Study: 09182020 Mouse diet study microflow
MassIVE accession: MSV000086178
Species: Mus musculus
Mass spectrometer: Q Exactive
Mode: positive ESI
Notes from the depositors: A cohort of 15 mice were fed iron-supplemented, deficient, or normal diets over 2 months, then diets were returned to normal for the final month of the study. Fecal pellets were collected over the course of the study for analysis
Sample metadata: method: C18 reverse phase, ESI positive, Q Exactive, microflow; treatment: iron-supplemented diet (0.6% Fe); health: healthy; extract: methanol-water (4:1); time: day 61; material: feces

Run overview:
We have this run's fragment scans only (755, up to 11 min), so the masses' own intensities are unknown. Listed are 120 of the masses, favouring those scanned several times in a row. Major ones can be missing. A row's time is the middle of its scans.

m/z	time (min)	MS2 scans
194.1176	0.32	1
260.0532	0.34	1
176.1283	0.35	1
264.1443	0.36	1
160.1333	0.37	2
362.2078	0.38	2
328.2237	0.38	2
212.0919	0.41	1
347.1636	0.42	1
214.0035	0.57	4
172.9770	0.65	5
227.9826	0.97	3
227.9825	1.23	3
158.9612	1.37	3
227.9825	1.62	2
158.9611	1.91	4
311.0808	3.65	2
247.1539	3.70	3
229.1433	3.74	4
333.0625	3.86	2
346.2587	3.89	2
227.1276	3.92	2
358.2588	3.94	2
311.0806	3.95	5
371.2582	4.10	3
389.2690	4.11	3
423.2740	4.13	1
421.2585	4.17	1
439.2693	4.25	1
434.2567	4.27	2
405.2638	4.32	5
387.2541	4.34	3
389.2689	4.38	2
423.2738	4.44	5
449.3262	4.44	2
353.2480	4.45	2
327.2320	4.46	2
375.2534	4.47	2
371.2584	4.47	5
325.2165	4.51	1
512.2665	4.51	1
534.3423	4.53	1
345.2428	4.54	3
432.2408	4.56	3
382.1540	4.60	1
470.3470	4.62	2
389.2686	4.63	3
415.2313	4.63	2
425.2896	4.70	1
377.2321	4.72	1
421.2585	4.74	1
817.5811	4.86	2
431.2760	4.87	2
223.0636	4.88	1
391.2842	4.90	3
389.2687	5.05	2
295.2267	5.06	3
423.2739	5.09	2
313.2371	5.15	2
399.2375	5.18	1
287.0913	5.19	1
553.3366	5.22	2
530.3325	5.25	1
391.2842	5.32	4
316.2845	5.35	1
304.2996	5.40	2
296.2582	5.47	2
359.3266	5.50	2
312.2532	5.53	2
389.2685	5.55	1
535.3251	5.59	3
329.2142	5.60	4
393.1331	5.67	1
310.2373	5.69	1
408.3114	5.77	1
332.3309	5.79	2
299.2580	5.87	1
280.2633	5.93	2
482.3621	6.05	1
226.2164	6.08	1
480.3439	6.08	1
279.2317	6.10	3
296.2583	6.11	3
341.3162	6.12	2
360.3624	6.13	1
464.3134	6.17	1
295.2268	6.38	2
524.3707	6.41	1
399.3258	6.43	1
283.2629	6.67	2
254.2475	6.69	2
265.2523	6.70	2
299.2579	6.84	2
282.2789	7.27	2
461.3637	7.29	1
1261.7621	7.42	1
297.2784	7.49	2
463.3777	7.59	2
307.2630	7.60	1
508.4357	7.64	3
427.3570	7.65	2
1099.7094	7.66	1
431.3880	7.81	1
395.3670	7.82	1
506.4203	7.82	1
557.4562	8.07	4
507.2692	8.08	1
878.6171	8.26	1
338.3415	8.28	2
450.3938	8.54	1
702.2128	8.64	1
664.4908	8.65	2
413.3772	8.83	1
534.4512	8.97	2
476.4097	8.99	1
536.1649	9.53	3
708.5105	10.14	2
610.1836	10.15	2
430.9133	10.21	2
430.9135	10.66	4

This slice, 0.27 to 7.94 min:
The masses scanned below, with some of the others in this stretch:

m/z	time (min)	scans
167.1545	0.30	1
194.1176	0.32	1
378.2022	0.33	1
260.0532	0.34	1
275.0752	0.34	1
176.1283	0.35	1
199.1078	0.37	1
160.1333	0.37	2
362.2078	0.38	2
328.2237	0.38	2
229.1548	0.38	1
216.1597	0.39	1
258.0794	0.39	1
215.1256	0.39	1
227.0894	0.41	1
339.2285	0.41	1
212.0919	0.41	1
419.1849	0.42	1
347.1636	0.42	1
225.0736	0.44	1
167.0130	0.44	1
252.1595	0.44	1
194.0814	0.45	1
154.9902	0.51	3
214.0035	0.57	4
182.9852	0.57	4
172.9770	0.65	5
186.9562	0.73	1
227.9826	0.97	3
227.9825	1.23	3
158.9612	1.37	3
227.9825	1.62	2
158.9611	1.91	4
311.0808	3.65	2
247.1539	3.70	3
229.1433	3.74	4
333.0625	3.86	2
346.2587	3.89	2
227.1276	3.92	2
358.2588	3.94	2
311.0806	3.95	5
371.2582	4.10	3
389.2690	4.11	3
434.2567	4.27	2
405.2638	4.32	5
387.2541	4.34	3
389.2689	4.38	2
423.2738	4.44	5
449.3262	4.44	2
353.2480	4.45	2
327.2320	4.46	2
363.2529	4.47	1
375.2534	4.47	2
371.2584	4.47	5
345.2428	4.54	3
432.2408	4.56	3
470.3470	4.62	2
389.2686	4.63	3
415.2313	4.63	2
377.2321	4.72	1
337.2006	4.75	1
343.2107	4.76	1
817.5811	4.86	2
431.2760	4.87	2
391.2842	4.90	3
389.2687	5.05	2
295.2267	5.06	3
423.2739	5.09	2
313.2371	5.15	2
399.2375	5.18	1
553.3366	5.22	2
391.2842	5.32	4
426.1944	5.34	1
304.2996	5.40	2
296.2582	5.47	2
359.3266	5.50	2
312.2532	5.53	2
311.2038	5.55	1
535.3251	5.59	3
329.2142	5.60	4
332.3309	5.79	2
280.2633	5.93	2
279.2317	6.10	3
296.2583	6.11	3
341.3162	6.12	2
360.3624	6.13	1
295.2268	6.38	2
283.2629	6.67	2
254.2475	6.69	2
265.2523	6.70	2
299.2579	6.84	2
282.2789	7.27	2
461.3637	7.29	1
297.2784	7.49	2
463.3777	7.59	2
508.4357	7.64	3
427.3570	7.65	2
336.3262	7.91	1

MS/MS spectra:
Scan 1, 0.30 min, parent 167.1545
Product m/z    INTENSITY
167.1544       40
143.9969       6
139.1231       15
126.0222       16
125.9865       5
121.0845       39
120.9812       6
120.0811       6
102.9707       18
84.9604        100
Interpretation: Tentative composition C10H19N2+. This spectrum alone may not be enough to confirm it. Some main peaks are unassigned, so the spectrum may be mixed.

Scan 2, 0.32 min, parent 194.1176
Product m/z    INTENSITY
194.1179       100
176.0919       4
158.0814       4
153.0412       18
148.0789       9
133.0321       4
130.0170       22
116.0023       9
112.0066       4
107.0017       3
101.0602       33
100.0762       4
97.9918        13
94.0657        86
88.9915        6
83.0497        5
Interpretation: Tentative composition C11H16NO2+. This spectrum alone may not be enough to confirm it. (p = 0.83).
Structure candidates for C11H16NO2 [M]+, most likely first:
5-(2-methylpyridin-1-ium-1-yl)pentanoic acid, Cc1cccc[n+]1CCCCC(=O)O (25%)
5-(4-methylpyridin-1-ium-1-yl)pentanoic acid, Cc1cc[n+](CCCCC(=O)O)cc1 (16%)
Cc1ccc[n+](CCCCC(=O)O)c1 (in silico) (3%)
something else (56%)
Peaks:
194.1179 C11H16NO2+ precursor
101.0602 C5H9O2+ (loss of C6H7N)
100.0762 C5H10NO+ (loss of C6H6O)
94.0657 C6H8N+
83.0497 C5H7O+

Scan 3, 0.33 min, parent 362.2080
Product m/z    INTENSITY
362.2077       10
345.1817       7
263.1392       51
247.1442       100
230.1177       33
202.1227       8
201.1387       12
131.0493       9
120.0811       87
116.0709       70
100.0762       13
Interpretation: [M+H]+ of C19H27N3O4; a weak lead is Val-Phe-Pro, CC(C)C(N)C(=O)NC(Cc1ccccc1)C(=O)N1CCCC1C(=O)O or something close to it. (p = 0.52). Class: Carboxylic acids and derivatives.
Peaks:
362.2077 C19H28N3O4+ precursor
345.1817 C19H25N2O4+ (loss of NH3)
263.1392 C14H19N2O3+ (loss of C5H9NO)
247.1442 C14H19N2O2+
230.1177 C14H16NO2+
202.1227 C13H16NO+
201.1387 C13H17N2+
131.0493 C9H7O+
120.0811 C8H10N+
116.0709 C5H10NO2+
100.0762 C5H10NO+

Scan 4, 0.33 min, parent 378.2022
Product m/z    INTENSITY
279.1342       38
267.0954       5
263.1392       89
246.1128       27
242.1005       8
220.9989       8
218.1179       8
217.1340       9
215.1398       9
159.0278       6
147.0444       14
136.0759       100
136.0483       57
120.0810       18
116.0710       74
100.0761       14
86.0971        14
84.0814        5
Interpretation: [M+H]+ of C19H27N3O5; a weak lead is Val-Tyr-Pro, CC(C)C(N)C(=O)NC(Cc1ccc(O)cc1)C(=O)N1CCCC1C(=O)O or something close to it. (p = 0.52). Class: Carboxylic acids and derivatives.
Structure candidates for C19H27N3O5 [M+H]+, most likely first:
Val-Tyr-Pro, CC(C)C(N)C(=O)NC(Cc1ccc(O)cc1)C(=O)N1CCCC1C(=O)O (13%)
NCCCCC(=O)NC(Cc1ccc(O)cc1)C(=O)N1CCCC1C(=O)O (in silico) (11%)
Tyr-Val-Pro, CC(C)C(NC(=O)C(N)Cc1ccc(O)cc1)C(=O)N1CCCC1C(=O)O (7%)
something else (69%)
Peaks:
279.1342 C14H19N2O4+ (loss of C5H9NO)
263.1392 C14H19N2O3+
246.1128 C14H16NO3+
218.1179 C13H16NO2+
217.1340 C13H17N2O+
215.1398 C10H19N2O3+
147.0444 C9H7O2+
136.0759 C8H10NO+
120.0810 C8H10N+
116.0710 C5H10NO2+
100.0761 C5H10NO+
86.0971 C5H12N+
84.0814 C5H10N+

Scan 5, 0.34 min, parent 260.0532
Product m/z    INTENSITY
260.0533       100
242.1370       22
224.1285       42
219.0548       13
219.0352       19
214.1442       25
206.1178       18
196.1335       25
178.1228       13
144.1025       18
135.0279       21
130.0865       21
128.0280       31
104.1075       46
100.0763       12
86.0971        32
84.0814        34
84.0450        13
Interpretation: By mass alone: 104.1075 C5H14NO+, 100.0763 C5H10NO+, 84.0450 C4H6NO+. Commonly read as 104.1075 (choline), 84.0450 (glutamate or glutamine fragment), though other structures fit.

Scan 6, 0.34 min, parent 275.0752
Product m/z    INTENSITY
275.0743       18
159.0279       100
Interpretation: Tentatively Deoxyinosine, O=c1[nH]cnc2c1ncn2C1CC(O)C(CO)O1 (C10H12N4O4, [M+Na]+). (p = 0.60).
Structure candidates for C10H12N4O4 [M+Na]+, most likely first:
Deoxyinosine, O=c1[nH]cnc2c1ncn2C1CC(O)C(CO)O1 (60%)
something else (40%)
Peaks:
275.0743 C10H12N4NaO4+ precursor
159.0279 C5H4N4NaO+

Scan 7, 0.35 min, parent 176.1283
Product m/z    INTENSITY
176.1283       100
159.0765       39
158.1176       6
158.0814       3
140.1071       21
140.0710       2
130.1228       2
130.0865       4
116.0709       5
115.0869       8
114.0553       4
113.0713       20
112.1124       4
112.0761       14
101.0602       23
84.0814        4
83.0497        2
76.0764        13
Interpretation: Ion C8H18NO3+, likely [M+H]+ of C8H17NO3; structure open. (p = 0.96).
Structure candidates for C8H17NO3 [M+H]+, most likely first:
5-(3-hydroxypropylamino)pentanoic acid, O=C(O)CCCCNCCCO (15%)
something else (85%)
Peaks:
176.1283 C8H18NO3+ precursor
158.1176 C8H16NO2+ (loss of H2O)
140.1071 C8H14NO+ (loss of 2 H2O)
130.1228 C7H16NO+ (loss of CH2O2)
130.0865 C6H12NO2+ (loss of C2H6O)
116.0709 C5H10NO2+ (loss of C3H8O)
114.0553 C5H8NO2+
112.1124 C7H14N+ (loss of CH2O2 + H2O)
112.0761 C6H10NO+
101.0602 C5H9O2+ (loss of C3H9NO)
84.0814 C5H10N+ (loss of C3H8O3)
83.0497 C5H7O+
76.0764 C3H10NO+

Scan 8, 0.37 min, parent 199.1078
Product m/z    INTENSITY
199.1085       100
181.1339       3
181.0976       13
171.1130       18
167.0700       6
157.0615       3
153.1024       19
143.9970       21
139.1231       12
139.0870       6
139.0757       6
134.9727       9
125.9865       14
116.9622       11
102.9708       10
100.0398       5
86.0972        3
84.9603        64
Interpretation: Tentative composition C9H15N2O3+. This ion alone may not settle the call.

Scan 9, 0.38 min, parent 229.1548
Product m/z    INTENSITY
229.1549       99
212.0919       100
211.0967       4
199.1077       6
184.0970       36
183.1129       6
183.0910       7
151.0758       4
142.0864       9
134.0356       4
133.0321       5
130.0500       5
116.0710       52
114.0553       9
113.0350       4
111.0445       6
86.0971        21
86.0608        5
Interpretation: The ion is C11H21N2O3+. (p = 0.99). Class: Carboxylic acids and derivatives.
Peaks:
229.1549 C11H21N2O3+ precursor
199.1077 C9H15N2O3+ (loss of C2H6)
184.0970 C9H14NO3+ (loss of C2H7N)
183.1129 C9H15N2O2+ (loss of C2H6O)
151.0758 C9H11O2+
142.0864 C7H12NO2+ (loss of C4H9NO)
130.0500 C5H8NO3+ (loss of C6H13N)
116.0710 C5H10NO2+
114.0553 C5H8NO2+
113.0350 C4H5N2O2+
111.0445 C6H7O2+
86.0971 C5H12N+
86.0608 C4H8NO+

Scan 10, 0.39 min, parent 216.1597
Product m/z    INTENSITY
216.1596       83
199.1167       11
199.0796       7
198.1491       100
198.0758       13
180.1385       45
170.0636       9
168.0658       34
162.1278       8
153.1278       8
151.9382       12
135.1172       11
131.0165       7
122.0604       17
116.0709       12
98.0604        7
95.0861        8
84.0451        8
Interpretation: Ion C11H22NO3+, likely [M+H]+ of C11H21NO3; structure open. (p = 0.85).
Peaks:
216.1596 C11H22NO3+ precursor
198.1491 C11H20NO2+ (loss of H2O)
180.1385 C11H18NO+ (loss of 2 H2O)
162.1278 C11H16N+ (loss of 3 H2O)
153.1278 C10H17O+ (loss of CH5NO2)
116.0709 C5H10NO2+
98.0604 C5H8NO+
95.0861 C7H11+
84.0451 C4H6NO+

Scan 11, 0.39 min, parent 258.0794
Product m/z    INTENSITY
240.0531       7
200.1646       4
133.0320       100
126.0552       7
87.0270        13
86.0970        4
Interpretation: Candidate ion formulas, none certain: C11H16NO4S+, score 0.71. Top candidate: [M+H]+ of C11H15NO4S. Under C11H16NO4S+: peaks explained: 133.0320 C5H9O2S+, 126.0552 C6H8NO2+, 87.0270 C4H7S+, 86.0970 C5H12N+.

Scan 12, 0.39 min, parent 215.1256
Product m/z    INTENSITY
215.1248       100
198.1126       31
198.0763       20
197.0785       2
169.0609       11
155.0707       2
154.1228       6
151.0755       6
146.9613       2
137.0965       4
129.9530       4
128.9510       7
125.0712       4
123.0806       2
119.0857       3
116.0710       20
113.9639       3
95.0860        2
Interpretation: By mass alone: 155.0707 C8H11O3+.

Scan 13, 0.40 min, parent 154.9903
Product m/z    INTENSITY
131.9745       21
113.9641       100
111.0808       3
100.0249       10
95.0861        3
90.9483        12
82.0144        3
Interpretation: Probably not a sample metabolite as such: iron adduct ion, FeC4H7N2O+. (p = 0.92)

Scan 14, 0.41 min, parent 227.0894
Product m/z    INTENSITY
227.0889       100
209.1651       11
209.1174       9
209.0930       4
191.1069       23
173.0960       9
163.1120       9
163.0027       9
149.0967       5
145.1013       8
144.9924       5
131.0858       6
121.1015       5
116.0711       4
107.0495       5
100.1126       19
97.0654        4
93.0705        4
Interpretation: By mass alone: 116.0711 C5H10NO2+, 97.0654 C6H9O+.

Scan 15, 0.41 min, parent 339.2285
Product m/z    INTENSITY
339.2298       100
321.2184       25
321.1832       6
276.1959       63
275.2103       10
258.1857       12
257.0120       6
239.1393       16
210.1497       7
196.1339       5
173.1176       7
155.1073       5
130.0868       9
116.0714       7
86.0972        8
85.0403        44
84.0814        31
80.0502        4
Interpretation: Tentative composition C18H31N2O4+. This scan alone may not settle the call. (p = 0.56).
Peaks:
339.2298 C18H31N2O4+ precursor
321.2184 C18H29N2O3+ (loss of H2O)
276.1959 C17H26NO2+ (loss of CH5NO2)
258.1857 C17H24NO+
239.1393 C12H19N2O3+
210.1497 C12H20NO2+
196.1339 C11H18NO2+
173.1176 C9H17O3+
155.1073 C9H15O2+
130.0868 C6H12NO2+
116.0714 C5H10NO2+
86.0972 C5H12N+
85.0403 C3H5N2O+
84.0814 C5H10N+
80.0502 C5H6N+

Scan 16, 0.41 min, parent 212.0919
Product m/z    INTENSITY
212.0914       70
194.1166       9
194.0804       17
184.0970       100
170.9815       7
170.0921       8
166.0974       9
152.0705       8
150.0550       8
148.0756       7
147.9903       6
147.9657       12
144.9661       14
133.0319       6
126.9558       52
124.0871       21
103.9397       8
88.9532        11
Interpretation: Tentative composition C10H14NO4+. This ion alone may not settle the call.

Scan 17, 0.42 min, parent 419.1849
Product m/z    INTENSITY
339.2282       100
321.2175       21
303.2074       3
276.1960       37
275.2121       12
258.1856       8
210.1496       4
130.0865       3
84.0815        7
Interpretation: Neutral losses: SO3 to 339.2282. Candidate ion formulas, none certain: C18H31N2O7S+, score 0.19.

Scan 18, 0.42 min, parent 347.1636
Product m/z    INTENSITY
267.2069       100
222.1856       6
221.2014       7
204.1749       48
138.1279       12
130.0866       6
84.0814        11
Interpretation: Neutral losses: SO3 to 267.2069. Candidate ion formulas, none certain: C15H27N2O5S+, score 0.61. Top candidate: [M+H]+ of C15H26N2O5S. Under C15H27N2O5S+: peaks explained: 267.2069 C15H27N2O2+, 222.1856 C14H24NO+, 221.2014 C14H25N2+, 204.1749 C14H22N+, 138.1279 C9H16N+, 130.0866 C6H12NO2+, 84.0814 C5H10N+.

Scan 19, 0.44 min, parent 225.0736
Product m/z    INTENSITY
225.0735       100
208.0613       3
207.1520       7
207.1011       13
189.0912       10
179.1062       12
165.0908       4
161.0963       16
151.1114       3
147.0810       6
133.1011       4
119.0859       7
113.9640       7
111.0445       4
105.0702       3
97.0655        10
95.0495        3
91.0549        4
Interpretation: Tentative composition C9H14NaO5+. This spectrum alone may not be enough to confirm it.

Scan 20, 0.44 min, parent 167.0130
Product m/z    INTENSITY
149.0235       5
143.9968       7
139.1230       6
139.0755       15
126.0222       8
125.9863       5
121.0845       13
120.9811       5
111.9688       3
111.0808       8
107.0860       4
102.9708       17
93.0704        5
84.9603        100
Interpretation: Likely inorganic or metal-containing ion. This scan alone may not settle the call. (p = 0.78)

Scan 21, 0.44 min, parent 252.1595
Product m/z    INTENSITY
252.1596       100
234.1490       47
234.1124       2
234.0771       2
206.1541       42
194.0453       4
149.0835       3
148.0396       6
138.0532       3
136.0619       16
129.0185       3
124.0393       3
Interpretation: Ion C14H22NO3+, likely [M+H]+ of C14H21NO3; structure open. (p = 0.74).
Peaks:
252.1596 C14H22NO3+ precursor
234.1490 C14H20NO2+ (loss of H2O)
206.1541 C13H20NO+ (loss of CH2O2)
124.0393 C6H6NO2+

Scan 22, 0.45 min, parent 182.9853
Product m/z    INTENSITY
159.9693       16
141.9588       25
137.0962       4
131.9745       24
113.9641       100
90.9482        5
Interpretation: Likely inorganic or metal-containing ion. (p = 0.80)

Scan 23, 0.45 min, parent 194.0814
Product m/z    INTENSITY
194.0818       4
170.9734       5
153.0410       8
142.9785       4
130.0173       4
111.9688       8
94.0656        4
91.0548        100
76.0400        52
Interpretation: Likely Phenylacetylglycine, O=C(O)CNC(=O)Cc1ccccc1 (C10H11NO3, [M+H]+). (p = 0.89). Class: Carboxylic acids and derivatives.
Structure candidates for C10H11NO3 [M+H]+, most likely first:
Phenylacetylglycine, O=C(O)CNC(=O)Cc1ccccc1 (89%)
something else (11%)
Peaks:
194.0818 C10H12NO3+ precursor
94.0656 C6H8N+
91.0548 C7H7+ benzyl/tropylium
76.0400 C2H6NO2+

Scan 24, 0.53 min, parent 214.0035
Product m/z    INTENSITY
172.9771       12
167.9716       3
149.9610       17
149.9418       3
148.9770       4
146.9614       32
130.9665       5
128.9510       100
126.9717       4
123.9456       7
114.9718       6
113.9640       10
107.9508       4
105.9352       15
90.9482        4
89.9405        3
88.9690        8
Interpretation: Likely inorganic or metal-containing ion. (p = 0.80)

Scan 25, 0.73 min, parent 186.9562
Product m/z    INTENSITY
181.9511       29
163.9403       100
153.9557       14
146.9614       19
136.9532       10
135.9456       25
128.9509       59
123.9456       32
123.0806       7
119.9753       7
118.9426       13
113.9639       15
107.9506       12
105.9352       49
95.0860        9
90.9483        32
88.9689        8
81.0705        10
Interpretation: Likely inorganic or metal-containing ion. (p = 0.80)

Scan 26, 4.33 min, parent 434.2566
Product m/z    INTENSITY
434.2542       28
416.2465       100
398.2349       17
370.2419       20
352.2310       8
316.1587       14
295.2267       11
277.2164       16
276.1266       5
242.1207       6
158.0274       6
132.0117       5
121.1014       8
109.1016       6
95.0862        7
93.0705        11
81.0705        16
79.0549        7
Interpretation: Ion C21H40NO6S+, likely [M+H]+ of C21H39NO6S; structure open. (p = 0.89).
Peaks:
434.2542 C21H40NO6S+ precursor
416.2465 C21H38NO5S+ (loss of H2O)
370.2419 C20H36NO3S+ (loss of CH2O2 + H2O)
352.2310 C20H34NO2S+
316.1587 C15H26NO4S+
295.2267 C18H31O3+
277.2164 C18H29O2+
276.1266 C12H22NO4S+
242.1207 C12H20NO2S+
158.0274 C6H8NO2S+
132.0117 C4H6NO2S+
109.1016 C8H13+
95.0862 C7H11+
93.0705 C7H9+
81.0705 C6H9+
79.0549 C6H7+

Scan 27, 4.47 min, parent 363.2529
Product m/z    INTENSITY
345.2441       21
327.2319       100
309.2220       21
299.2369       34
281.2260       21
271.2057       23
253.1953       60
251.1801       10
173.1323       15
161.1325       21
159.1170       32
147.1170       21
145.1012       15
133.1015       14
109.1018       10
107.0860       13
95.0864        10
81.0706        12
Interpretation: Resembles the [M+H-H2O]+ spectrum of cholic acid (CC(CCC(=O)O)C1CCC2C3C(O)CC4CC(O)CCC4(C)C3CC(O)C12C, m/z 391.2843); the precursor differs by -C2H4. Ion formula C22H35O4+. The link is tentative.
Peaks:
345.2441 C22H33O3+ (loss of H2O)
327.2319 C22H31O2+ (loss of 2 H2O)
309.2220 C22H29O+ (loss of 3 H2O)
281.2260 C21H29+
173.1323 C13H17+
161.1325 C12H17+
159.1170 C12H15+
147.1170 C11H15+
145.1012 C11H13+
109.1018 C8H13+
107.0860 C8H11+
95.0864 C7H11+
81.0706 C6H9+

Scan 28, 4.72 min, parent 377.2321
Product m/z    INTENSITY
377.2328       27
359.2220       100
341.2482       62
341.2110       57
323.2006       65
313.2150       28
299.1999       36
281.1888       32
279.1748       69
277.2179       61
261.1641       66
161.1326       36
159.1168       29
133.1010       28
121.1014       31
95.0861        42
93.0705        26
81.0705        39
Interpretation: The ion is C22H33O5+. (p = 0.99).
Peaks:
377.2328 C22H33O5+ precursor
359.2220 C22H31O4+ (loss of H2O)
341.2110 C22H29O3+ (loss of 2 H2O)
323.2006 C22H27O2+ (loss of 3 H2O)
279.1748 C20H23O+
261.1641 C20H21+
161.1326 C12H17+
159.1168 C12H15+
95.0861 C7H11+
93.0705 C7H9+
81.0705 C6H9+

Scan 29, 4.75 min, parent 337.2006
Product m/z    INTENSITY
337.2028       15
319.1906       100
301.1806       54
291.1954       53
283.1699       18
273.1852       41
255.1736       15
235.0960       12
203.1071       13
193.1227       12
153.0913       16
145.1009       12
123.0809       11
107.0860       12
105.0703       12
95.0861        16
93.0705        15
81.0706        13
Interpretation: The ion is C19H29O5+. (p = 0.98).
Peaks:
337.2028 C19H29O5+ precursor
319.1906 C19H27O4+ (loss of H2O)
301.1806 C19H25O3+ (loss of 2 H2O)
291.1954 C18H27O3+ (loss of CH2O2)
283.1699 C19H23O2+ (loss of 3 H2O)
273.1852 C18H25O2+ (loss of CH2O2 + H2O)
235.0960 C13H15O4+
203.1071 C13H15O2+
193.1227 C12H17O2+
153.0913 C9H13O2+
145.1009 C11H13+
123.0809 C8H11O+
107.0860 C8H11+
105.0703 C8H9+
95.0861 C7H11+
93.0705 C7H9+
81.0706 C6H9+

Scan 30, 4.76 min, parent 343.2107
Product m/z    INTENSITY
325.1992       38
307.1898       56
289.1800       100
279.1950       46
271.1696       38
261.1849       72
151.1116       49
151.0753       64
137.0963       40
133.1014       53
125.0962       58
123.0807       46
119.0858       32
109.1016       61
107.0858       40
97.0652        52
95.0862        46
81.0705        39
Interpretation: Ion C18H31O6+, likely [M+H]+ of C18H30O6; structure open. (p = 0.78).
Peaks:
289.1800 C18H25O3+ (loss of 3 H2O)
279.1950 C17H27O3+ (loss of CH2O2 + H2O)
271.1696 C18H23O2+
261.1849 C17H25O2+
151.1116 C10H15O+
151.0753 C9H11O2+
137.0963 C9H13O+
125.0962 C8H13O+
123.0807 C8H11O+
119.0858 C9H11+
109.1016 C8H13+
107.0858 C8H11+
97.0652 C6H9O+
95.0862 C7H11+
81.0705 C6H9+

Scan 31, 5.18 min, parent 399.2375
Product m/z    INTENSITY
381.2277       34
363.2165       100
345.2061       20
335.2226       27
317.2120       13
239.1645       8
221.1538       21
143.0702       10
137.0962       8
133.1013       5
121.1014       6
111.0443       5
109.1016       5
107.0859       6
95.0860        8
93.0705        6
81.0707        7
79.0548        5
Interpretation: The ion is C21H35O7+. (p = 0.99).
Peaks:
381.2277 C21H33O6+ (loss of H2O)
363.2165 C21H31O5+ (loss of 2 H2O)
345.2061 C21H29O4+ (loss of 3 H2O)
335.2226 C20H31O4+ (loss of CH2O2 + H2O)
317.2120 C20H29O3+
239.1645 C14H23O3+
221.1538 C14H21O2+
143.0702 C7H11O3+
137.0962 C9H13O+
111.0443 C6H7O2+
109.1016 C8H13+
107.0859 C8H11+
95.0860 C7H11+
93.0705 C7H9+
81.0707 C6H9+
79.0548 C6H7+

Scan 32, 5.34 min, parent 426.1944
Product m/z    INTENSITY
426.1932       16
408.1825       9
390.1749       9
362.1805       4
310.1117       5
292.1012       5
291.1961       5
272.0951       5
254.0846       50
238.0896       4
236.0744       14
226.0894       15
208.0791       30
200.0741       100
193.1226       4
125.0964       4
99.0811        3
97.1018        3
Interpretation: Tentative composition C21H32NO6S+. (p = 0.69).
Peaks:
426.1932 C21H32NO6S+ precursor
390.1749 C21H28NO4S+ (loss of 2 H2O)
310.1117 C15H20NO4S+
292.1012 C15H18NO3S+
291.1961 C18H27O3+
272.0951 C12H18NO4S+
254.0846 C12H16NO3S+
238.0896 C12H16NO2S+
236.0744 C12H14NO2S+
226.0894 C11H16NO2S+
208.0791 C11H14NOS+
200.0741 C9H14NO2S+

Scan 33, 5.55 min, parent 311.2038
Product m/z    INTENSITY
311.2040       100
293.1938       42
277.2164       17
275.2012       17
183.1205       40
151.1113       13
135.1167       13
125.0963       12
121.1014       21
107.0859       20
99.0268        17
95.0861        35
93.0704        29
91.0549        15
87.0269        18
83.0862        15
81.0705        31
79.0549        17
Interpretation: Level 4: C18H31O2S+.
Peaks:
311.2040 C18H31O2S+ precursor
293.1938 C18H29OS+ (loss of H2O)
277.2164 C18H29O2+ (loss of H2S)
275.2012 C18H27O2+
183.1205 C11H19S+
151.1113 C10H15O+
125.0963 C8H13O+
107.0859 C8H11+
99.0268 C5H7S+
95.0861 C7H11+
93.0704 C7H9+
91.0549 C7H7+
87.0269 C4H7S+
83.0862 C6H11+
81.0705 C6H9+
79.0549 C6H7+

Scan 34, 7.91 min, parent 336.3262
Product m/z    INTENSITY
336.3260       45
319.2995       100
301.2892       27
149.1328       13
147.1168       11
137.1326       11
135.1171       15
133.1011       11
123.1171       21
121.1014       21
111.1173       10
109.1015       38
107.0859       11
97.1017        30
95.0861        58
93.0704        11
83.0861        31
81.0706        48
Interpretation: The ion is C22H42NO+. (p = 0.99).
Peaks:
336.3260 C22H42NO+ precursor
319.2995 C22H39O+ (loss of NH3)
301.2892 C22H37+ (loss of H2O + NH3)
149.1328 C11H17+
147.1168 C11H15+
137.1326 C10H17+
123.1171 C9H15+
111.1173 C8H15+
109.1015 C8H13+
107.0859 C8H11+
97.1017 C7H13+
95.0861 C7H11+
93.0704 C7H9+
83.0861 C6H11+
81.0706 C6H9+

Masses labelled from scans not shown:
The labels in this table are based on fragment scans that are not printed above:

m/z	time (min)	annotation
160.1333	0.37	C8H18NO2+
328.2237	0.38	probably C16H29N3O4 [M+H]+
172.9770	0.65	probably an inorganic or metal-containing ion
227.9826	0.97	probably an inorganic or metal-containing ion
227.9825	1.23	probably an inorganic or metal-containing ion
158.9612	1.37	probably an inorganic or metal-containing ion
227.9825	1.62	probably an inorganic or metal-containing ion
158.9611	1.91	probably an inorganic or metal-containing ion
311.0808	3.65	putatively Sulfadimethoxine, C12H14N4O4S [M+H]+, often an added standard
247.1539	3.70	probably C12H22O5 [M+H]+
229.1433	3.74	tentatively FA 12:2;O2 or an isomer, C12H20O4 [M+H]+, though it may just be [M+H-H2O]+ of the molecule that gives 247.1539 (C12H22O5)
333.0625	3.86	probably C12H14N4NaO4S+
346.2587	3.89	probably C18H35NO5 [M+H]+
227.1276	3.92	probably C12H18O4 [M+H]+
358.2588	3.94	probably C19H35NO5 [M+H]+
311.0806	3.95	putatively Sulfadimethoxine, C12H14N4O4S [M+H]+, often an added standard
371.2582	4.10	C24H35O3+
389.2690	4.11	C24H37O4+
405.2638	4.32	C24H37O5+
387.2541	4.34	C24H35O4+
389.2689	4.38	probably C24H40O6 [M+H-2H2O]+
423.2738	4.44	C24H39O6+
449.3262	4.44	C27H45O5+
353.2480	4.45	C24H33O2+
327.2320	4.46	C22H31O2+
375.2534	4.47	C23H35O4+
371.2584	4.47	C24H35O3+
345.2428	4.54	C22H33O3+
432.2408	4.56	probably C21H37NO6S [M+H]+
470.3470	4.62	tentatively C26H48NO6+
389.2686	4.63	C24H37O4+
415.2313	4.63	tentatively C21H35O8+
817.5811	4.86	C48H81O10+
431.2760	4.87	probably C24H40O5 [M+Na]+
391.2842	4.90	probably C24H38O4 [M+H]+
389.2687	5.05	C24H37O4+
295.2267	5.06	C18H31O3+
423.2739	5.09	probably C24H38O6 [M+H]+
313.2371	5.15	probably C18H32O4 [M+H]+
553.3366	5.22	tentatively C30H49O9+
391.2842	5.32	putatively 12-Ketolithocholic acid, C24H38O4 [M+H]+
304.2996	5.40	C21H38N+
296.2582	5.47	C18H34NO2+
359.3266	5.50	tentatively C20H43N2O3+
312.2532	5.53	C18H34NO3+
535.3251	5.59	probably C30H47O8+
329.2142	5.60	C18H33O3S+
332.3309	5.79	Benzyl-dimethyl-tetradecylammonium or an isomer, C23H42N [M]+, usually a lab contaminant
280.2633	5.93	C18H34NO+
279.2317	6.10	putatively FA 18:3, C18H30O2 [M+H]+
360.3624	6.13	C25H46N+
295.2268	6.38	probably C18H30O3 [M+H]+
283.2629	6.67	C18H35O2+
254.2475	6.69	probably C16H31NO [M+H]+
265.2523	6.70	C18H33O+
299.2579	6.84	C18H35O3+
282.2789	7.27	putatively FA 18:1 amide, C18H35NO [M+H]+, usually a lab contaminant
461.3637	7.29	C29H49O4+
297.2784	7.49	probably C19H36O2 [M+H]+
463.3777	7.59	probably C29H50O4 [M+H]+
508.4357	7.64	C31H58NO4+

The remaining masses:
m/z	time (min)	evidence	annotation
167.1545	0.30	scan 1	tentatively C10H19N2+ (the spectrum may be mixed)
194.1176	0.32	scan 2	tentatively C11H16NO2+
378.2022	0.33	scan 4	tentatively Val-Tyr-Pro or an isomer, C19H27N3O5 [M+H]+
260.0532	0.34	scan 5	unknown
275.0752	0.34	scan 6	tentatively Deoxyinosine, C10H12N4O4 [M+Na]+
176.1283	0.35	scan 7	probably C8H17NO3 [M+H]+
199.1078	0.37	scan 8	tentatively C9H15N2O3+
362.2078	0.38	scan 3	tentatively Val-Phe-Pro or an isomer, C19H27N3O4 [M+H]+
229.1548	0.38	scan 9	C11H21N2O3+
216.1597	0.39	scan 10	probably C11H21NO3 [M+H]+
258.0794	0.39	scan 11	unknown
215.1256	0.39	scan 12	unknown
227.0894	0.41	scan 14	unknown
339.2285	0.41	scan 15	tentatively C18H31N2O4+
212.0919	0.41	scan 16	tentatively C10H14NO4+
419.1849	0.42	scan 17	unknown
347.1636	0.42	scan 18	unknown
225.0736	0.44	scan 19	tentatively C9H14NaO5+
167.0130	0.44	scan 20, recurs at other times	probably an inorganic or metal-containing ion (perhaps background, or a peak's tail)
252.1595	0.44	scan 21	probably C14H21NO3 [M+H]+
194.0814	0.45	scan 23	likely Phenylacetylglycine, C10H11NO3 [M+H]+
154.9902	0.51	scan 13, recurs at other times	probably an iron adduct ion (perhaps background, or a peak's tail)
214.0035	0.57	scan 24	probably an inorganic or metal-containing ion
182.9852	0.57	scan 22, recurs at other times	probably an inorganic or metal-containing ion (perhaps background, or a peak's tail)
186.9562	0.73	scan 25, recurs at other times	probably an inorganic or metal-containing ion (perhaps background, or a peak's tail)
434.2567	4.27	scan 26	probably C21H39NO6S [M+H]+
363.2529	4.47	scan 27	C22H35O4+
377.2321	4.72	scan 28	C22H33O5+
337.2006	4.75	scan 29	C19H29O5+
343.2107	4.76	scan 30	probably C18H30O6 [M+H]+
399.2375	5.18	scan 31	C21H35O7+
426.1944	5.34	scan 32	tentatively C21H32NO6S+
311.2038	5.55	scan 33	C18H31O2S+
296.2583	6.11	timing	probably [M+NH4]+ of the molecule that gives 279.2317 (putatively FA 18:3)
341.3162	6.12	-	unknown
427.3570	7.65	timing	probably [M+H-2H2O]+ of the molecule that gives 463.3777 (C29H50O4)
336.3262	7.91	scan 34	C22H42NO+

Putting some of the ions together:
- At 6.10 min, 2 masses probably come from one molecule, putatively FA 18:3 (C18H30O2): 279.2317 [M+H]+ and 296.2583 [M+NH4]+.
- At 7.59 min, 2 masses probably come from one molecule, C29H50O4: 463.3777 [M+H]+ and 427.3570 [M+H-2H2O]+.